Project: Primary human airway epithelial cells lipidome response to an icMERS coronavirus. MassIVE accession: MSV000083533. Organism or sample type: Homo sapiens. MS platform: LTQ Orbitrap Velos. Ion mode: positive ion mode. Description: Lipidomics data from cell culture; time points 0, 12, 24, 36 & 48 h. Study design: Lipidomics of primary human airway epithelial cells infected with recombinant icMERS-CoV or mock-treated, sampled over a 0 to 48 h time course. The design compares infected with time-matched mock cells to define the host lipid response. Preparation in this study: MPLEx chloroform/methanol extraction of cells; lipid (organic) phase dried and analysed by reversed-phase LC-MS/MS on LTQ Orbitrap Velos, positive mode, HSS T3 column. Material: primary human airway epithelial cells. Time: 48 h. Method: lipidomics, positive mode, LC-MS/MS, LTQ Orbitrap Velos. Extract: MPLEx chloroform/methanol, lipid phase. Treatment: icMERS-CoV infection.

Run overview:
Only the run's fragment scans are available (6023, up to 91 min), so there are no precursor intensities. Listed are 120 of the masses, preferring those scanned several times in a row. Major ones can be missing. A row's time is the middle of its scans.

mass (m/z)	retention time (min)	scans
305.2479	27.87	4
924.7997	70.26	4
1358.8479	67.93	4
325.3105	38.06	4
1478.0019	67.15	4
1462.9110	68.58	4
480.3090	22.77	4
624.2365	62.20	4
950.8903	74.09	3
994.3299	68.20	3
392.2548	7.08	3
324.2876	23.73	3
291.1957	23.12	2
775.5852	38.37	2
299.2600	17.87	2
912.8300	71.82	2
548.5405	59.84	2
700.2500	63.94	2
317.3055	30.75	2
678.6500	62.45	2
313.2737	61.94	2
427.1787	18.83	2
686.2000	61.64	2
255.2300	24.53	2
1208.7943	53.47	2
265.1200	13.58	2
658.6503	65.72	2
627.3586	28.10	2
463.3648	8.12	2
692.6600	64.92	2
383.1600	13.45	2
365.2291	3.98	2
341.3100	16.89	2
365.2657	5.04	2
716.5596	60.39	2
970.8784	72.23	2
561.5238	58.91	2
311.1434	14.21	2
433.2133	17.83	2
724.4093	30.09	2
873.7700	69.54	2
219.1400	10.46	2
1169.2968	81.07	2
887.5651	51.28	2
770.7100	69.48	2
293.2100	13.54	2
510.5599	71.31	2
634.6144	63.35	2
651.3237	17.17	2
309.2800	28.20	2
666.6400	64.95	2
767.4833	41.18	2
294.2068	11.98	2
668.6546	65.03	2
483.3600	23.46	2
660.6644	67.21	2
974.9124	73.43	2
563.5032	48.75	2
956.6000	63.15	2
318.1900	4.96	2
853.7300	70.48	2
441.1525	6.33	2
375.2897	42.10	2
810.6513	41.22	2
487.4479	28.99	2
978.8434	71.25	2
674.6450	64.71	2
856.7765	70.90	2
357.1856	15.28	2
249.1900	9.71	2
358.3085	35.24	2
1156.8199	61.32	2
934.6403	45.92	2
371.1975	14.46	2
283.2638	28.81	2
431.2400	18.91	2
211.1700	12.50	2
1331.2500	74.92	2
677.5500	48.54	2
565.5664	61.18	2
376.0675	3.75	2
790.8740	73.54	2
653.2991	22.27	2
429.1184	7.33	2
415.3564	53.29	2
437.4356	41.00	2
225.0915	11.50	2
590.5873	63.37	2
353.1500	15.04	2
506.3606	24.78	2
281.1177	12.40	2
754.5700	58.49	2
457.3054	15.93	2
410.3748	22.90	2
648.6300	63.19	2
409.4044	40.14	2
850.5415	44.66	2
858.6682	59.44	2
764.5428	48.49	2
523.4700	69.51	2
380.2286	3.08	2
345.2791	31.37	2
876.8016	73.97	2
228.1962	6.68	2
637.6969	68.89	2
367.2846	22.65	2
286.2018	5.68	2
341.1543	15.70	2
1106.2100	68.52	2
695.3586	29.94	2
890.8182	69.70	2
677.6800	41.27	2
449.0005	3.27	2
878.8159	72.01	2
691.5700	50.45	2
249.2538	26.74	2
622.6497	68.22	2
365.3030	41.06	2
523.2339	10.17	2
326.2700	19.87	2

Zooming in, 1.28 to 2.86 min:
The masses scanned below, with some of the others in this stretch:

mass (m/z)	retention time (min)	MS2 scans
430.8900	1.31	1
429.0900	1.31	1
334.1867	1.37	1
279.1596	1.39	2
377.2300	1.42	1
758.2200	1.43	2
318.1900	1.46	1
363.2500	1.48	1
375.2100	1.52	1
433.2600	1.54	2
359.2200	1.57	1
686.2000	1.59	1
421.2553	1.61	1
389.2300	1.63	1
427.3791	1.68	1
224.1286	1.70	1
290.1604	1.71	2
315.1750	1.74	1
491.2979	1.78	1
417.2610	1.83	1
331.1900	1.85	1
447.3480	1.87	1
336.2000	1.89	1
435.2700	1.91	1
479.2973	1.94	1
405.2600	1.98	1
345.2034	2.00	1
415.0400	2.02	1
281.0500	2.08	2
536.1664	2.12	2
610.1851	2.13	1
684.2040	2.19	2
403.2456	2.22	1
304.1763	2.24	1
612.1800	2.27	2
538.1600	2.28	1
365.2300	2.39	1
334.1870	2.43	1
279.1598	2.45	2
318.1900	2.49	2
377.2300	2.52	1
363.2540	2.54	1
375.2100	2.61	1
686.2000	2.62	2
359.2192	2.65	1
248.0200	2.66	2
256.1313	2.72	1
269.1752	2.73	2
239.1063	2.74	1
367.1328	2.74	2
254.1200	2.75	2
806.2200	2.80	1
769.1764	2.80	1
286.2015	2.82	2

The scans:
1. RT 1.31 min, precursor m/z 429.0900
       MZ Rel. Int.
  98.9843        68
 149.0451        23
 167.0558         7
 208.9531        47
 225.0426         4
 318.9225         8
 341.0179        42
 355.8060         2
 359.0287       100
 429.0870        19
Reads as siloxane background ion.

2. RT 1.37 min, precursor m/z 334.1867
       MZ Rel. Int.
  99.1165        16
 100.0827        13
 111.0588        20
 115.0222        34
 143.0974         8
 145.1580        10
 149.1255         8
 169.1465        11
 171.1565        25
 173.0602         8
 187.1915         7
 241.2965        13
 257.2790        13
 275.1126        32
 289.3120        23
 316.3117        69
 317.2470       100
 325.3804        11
Precursor loses C3H9N to 275.1126. Fragments with one fitting formula: 99.1165 C7H15+. No formula scored well. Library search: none.

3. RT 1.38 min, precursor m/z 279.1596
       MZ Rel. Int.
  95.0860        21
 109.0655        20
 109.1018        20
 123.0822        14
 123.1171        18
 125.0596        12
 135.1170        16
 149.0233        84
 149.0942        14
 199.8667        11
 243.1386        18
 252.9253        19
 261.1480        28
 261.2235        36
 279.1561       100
Likely formula C16H22O4 ([M+H]+, ion C16H23O4+). Class: Benzene and substituted derivatives.
Peak formulas, by exact mass: m/z 95.0860 C7H11+; m/z 109.0655 C7H9O+; m/z 109.1018 C8H13+; m/z 123.1171 C9H15+; m/z 125.0596 C7H9O2+; m/z 135.1170 C10H15+; m/z 149.0233 C8H5O3+; m/z 243.1386 C16H19O2+ (2 H2O lost); m/z 261.1480 C16H21O3+ (H2O lost)
Possible structures for C16H22O4 [M+H]+ (probability): Dibutyl phthalate, CCCCOC(=O)c1ccccc1C(=O)OCCCC: 0.13; Diisobutyl phthalate, CC(C)COC(=O)c1ccccc1C(=O)OCC(C)C: 0.04; Octyl hydrogen phthalate, CCCCCCCCOC(=O)c1ccccc1C(=O)O: 0.03; not listed: 0.80

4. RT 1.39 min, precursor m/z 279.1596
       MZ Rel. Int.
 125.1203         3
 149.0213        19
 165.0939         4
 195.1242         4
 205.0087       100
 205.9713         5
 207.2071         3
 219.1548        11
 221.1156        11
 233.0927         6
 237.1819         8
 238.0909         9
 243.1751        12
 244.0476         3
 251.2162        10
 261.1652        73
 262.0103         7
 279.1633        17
Ion formula C16H23O4+; adduct and structure open. This scan alone may not settle the call. Some main peaks are unassigned, so the spectrum may be mixed.

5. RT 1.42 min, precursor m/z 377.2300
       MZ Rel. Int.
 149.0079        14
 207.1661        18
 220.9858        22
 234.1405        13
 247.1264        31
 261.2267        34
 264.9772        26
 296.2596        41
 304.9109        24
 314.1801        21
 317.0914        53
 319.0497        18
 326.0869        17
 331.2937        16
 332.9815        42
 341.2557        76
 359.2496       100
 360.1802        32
Tentative composition C20H34NaO5+. This scan alone may not settle the call. Some main peaks are unassigned, so the spectrum may be mixed.

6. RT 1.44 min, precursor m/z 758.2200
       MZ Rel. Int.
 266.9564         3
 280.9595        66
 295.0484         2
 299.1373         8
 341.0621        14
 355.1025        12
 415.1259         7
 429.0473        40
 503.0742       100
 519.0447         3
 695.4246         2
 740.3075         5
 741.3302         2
Reads as siloxane background ion. This scan alone may not settle the call.

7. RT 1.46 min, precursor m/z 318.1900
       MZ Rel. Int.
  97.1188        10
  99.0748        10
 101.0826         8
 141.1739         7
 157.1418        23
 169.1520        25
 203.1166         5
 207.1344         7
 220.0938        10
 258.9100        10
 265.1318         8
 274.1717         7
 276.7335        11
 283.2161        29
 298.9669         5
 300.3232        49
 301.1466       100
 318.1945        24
Ion formula C15H28NO6+; adduct and structure open. This scan alone may not settle the call. Some main peaks are unassigned, so the spectrum may be mixed.

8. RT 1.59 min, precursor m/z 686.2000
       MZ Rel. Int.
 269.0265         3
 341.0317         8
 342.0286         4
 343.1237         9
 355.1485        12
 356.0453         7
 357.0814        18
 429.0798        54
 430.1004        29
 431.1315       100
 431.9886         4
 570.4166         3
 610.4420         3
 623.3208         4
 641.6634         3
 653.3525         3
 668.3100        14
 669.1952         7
Reads as siloxane background ion. This scan alone may not settle the call.

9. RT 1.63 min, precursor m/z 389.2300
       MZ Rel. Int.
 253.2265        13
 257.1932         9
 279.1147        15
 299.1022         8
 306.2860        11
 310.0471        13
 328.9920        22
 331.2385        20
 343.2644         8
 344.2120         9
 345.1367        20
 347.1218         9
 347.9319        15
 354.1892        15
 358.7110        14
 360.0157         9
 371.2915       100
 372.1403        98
Tentative composition C21H34NaO5+. This scan alone may not settle the call. Some main peaks are unassigned, so the spectrum may be mixed.

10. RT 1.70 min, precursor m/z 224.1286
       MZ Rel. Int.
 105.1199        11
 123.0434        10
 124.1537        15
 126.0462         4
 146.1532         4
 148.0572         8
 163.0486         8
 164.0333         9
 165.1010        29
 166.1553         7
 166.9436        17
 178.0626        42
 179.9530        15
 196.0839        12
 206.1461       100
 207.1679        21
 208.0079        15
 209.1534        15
Tentative composition C12H18NO3+. This scan alone may not settle the call. Some main peaks are unassigned, so the spectrum may be mixed.

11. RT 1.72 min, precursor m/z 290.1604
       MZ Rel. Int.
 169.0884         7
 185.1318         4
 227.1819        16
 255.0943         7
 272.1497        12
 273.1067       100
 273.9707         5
Ion formula C13H24NO6+; adduct and structure open. This scan alone may not settle the call. Some main peaks are unassigned, so the spectrum may be mixed.

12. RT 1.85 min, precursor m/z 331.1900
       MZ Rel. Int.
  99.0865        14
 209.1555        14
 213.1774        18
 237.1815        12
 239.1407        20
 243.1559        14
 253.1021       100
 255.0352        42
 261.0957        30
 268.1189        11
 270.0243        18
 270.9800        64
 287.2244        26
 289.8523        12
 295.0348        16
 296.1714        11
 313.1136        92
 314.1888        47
Tentative composition C20H27O4+. This scan alone may not settle the call. Some main peaks are unassigned, so the spectrum may be mixed.

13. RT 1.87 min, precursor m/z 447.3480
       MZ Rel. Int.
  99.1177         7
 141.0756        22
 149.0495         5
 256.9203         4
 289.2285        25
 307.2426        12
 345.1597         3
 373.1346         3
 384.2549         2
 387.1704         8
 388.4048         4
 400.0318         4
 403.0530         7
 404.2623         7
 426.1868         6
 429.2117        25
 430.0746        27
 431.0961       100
Tentative composition C28H47O4+. This scan alone may not settle the call. Some main peaks are unassigned, so the spectrum may be mixed.

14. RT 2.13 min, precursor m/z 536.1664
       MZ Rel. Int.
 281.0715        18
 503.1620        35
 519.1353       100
Reads as siloxane background ion. This scan alone may not settle the call.

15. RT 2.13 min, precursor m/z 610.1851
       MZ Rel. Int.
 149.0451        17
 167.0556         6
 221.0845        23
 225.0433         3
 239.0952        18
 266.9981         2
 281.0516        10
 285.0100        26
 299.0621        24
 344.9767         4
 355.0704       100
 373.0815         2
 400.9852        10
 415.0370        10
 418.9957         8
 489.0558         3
Reads as siloxane background ion.

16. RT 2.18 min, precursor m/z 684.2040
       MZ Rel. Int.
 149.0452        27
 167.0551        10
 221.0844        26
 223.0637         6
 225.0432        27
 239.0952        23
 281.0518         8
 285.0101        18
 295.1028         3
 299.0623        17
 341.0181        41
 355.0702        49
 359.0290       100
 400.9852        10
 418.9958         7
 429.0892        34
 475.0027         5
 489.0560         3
Reads as siloxane background ion.

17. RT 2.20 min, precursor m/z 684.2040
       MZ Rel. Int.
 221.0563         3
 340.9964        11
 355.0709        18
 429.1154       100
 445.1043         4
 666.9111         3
Reads as siloxane background ion. This scan alone may not settle the call.

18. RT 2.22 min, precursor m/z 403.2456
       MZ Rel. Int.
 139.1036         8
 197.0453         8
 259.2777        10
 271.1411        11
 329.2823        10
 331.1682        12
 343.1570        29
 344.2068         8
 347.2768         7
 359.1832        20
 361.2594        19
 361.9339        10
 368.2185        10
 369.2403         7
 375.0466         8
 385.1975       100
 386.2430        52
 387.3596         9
Tentative composition C22H36NaO5+. Some main peaks are unassigned, so the spectrum may be mixed.

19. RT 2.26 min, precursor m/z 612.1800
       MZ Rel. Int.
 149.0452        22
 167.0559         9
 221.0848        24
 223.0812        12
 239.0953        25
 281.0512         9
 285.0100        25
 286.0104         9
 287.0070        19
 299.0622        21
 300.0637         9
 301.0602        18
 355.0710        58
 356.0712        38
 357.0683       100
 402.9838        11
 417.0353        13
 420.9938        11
Reads as siloxane background ion. This scan alone may not settle the call.

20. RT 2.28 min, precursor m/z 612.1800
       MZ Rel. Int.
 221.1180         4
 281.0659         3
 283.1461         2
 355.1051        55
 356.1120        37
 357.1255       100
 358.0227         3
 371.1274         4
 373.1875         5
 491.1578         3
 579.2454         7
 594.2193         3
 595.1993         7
Reads as siloxane background ion. This scan alone may not settle the call.

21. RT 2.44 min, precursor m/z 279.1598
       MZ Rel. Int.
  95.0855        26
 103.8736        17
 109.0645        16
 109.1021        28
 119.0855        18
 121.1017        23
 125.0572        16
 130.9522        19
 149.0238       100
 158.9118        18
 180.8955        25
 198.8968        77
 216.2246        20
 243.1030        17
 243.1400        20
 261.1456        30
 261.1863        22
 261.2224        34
Likely formula C16H22O4 ([M+H]+, ion C16H23O4+).

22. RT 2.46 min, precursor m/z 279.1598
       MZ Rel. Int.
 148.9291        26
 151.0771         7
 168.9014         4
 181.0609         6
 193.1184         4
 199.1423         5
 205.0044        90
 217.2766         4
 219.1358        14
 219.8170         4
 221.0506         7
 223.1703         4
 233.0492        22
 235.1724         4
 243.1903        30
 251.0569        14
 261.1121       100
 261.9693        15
Ion formula C16H23O4+; adduct and structure open. This scan alone may not settle the call. Some main peaks are unassigned, so the spectrum may be mixed.

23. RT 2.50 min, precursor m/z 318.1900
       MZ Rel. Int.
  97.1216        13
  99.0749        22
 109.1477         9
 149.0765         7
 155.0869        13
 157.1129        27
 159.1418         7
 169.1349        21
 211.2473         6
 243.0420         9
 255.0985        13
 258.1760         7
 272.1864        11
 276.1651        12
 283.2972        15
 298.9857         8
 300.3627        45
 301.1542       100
Ion formula C15H28NO6+; adduct and structure open. This scan alone may not settle the call. Some main peaks are unassigned, so the spectrum may be mixed.

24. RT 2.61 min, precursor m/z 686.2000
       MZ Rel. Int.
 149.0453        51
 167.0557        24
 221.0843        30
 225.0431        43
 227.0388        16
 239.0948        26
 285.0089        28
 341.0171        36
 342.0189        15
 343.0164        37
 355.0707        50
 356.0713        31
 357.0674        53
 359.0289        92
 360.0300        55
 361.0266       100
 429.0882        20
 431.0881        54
Reads as siloxane background ion.

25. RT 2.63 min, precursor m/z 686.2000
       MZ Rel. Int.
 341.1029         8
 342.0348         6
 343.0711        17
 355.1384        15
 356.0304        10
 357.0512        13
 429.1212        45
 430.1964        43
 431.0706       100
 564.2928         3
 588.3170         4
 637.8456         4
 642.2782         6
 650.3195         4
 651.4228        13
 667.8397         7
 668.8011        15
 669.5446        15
Reads as siloxane background ion. This scan alone may not settle the call.

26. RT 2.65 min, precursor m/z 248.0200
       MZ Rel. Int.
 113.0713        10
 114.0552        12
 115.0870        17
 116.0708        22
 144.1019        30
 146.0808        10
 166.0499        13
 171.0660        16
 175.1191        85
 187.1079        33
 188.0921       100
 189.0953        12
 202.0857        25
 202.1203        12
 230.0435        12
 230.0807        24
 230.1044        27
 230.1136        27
No formula scored well. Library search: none.

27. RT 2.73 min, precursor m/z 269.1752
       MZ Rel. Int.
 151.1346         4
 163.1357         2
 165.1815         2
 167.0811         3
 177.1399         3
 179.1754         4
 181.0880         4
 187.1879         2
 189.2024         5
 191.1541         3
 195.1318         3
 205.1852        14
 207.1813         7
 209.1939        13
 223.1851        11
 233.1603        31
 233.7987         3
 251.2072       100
Ion formula C15H25O4+; adduct and structure open. This scan alone may not settle the call. Some main peaks are unassigned, so the spectrum may be mixed.

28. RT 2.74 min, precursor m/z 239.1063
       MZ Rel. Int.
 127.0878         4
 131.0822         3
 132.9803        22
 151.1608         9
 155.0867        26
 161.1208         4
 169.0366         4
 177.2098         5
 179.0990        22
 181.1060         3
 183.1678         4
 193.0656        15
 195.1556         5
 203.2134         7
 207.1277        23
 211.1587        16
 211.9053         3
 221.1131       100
Precursor loses C2H6O to 193.0656. Fragments with one fitting formula: 155.0867 C12H11+. No formula scored well. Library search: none.

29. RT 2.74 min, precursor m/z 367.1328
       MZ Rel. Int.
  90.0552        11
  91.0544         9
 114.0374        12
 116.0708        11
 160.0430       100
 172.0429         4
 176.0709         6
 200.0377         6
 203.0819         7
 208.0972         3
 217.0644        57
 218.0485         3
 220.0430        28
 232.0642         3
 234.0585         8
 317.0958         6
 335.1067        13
[M+H]+ of C17H22N2O5S, probably COC(=O)C(NC(=O)Cc1ccccc1)C1NC(C(=O)O)C(C)(C)S1.
Peak formulas, by exact mass: m/z 90.0552 C3H8NO2+; m/z 91.0544 C7H7+ benzyl/tropylium; m/z 114.0374 C5H8NS+; m/z 116.0708 C5H10NO2+; m/z 160.0430 C6H10NO2S+; m/z 172.0429 C7H10NO2S+; m/z 176.0709 C10H10NO2+; m/z 200.0377 C8H10NO3S+; m/z 203.0819 C11H11N2O2+; m/z 220.0430 C11H10NO2S+; m/z 234.0585 C12H12NO2S+; m/z 317.0958 C16H17N2O3S+; m/z 335.1067 C16H19N2O4S+ (CH4O lost)
Possible structures for C17H22N2O5S [M+H]+ (probability): COC(=O)C(NC(=O)Cc1ccccc1)C1NC(C(=O)O)C(C)(C)S1: 0.72; not listed: 0.28

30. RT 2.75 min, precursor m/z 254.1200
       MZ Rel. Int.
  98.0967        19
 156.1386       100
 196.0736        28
Fragments with one fitting formula: 156.1386 C9H18NO+, 98.0967 C6H12N+. Ranked ion formulas (unconfirmed): C13H20NO2S+, score 0.14. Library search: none.

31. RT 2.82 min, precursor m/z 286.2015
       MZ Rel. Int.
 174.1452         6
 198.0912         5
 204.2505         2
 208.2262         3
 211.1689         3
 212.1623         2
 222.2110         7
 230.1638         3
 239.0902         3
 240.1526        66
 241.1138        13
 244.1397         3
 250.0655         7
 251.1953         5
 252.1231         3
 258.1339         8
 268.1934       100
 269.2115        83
Tentative composition C15H28NO4+. Some main peaks are unassigned, so the spectrum may be mixed.

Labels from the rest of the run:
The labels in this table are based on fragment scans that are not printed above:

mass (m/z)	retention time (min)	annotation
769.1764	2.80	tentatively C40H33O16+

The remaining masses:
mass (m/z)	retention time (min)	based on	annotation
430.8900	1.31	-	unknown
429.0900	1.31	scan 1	probably a siloxane background ion
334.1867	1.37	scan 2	unknown
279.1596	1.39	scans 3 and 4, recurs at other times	probably C16H22O4 [M+H]+ (perhaps background, or a peak's tail)
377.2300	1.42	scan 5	tentatively C20H34NaO5+ (the spectrum may be mixed)
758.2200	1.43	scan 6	probably a siloxane background ion
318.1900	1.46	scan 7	probably C15H28NO6+ (the spectrum may be mixed)
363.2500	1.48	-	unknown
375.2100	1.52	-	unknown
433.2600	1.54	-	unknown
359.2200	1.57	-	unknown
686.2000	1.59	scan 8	probably a siloxane background ion
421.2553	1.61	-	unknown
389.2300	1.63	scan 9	tentatively C21H34NaO5+ (the spectrum may be mixed)
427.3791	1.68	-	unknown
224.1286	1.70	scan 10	tentatively C12H18NO3+ (the spectrum may be mixed)
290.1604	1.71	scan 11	probably C13H24NO6+ (the spectrum may be mixed)
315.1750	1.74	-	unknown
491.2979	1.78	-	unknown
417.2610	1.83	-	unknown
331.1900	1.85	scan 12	tentatively C20H27O4+ (the spectrum may be mixed)
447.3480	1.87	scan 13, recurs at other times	tentatively C28H47O4+ (the spectrum may be mixed) (perhaps background, or a peak's tail)
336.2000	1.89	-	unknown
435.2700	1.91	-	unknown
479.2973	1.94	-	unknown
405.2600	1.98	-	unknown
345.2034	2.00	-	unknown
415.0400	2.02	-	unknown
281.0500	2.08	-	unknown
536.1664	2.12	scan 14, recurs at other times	probably a siloxane background ion (perhaps background, or a peak's tail)
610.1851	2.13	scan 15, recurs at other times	probably a siloxane background ion (perhaps background, or a peak's tail)
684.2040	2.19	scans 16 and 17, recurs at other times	probably a siloxane background ion (perhaps background, or a peak's tail)
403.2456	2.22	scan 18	tentatively C22H36NaO5+ (the spectrum may be mixed)
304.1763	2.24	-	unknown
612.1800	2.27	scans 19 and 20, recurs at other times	probably a siloxane background ion (perhaps background, or a peak's tail)
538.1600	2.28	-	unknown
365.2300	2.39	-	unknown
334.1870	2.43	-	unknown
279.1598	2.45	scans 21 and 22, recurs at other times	probably C16H22O4 [M+H]+ (perhaps background, or a peak's tail)
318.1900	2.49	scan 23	probably C15H28NO6+ (the spectrum may be mixed)
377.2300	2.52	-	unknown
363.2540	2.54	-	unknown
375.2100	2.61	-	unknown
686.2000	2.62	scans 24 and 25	probably a siloxane background ion
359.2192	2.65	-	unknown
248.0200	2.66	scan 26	unknown
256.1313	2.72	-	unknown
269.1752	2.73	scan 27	probably C15H25O4+ (the spectrum may be mixed)
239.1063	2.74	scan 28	unknown
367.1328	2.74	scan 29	likely COC(=O)C(NC(=O)Cc1ccccc1)C1NC(C(=O)O)C(C)(C)S1, C17H22N2O5S [M+H]+
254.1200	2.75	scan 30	unknown
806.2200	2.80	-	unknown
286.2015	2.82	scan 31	tentatively C15H28NO4+ (the spectrum may be mixed)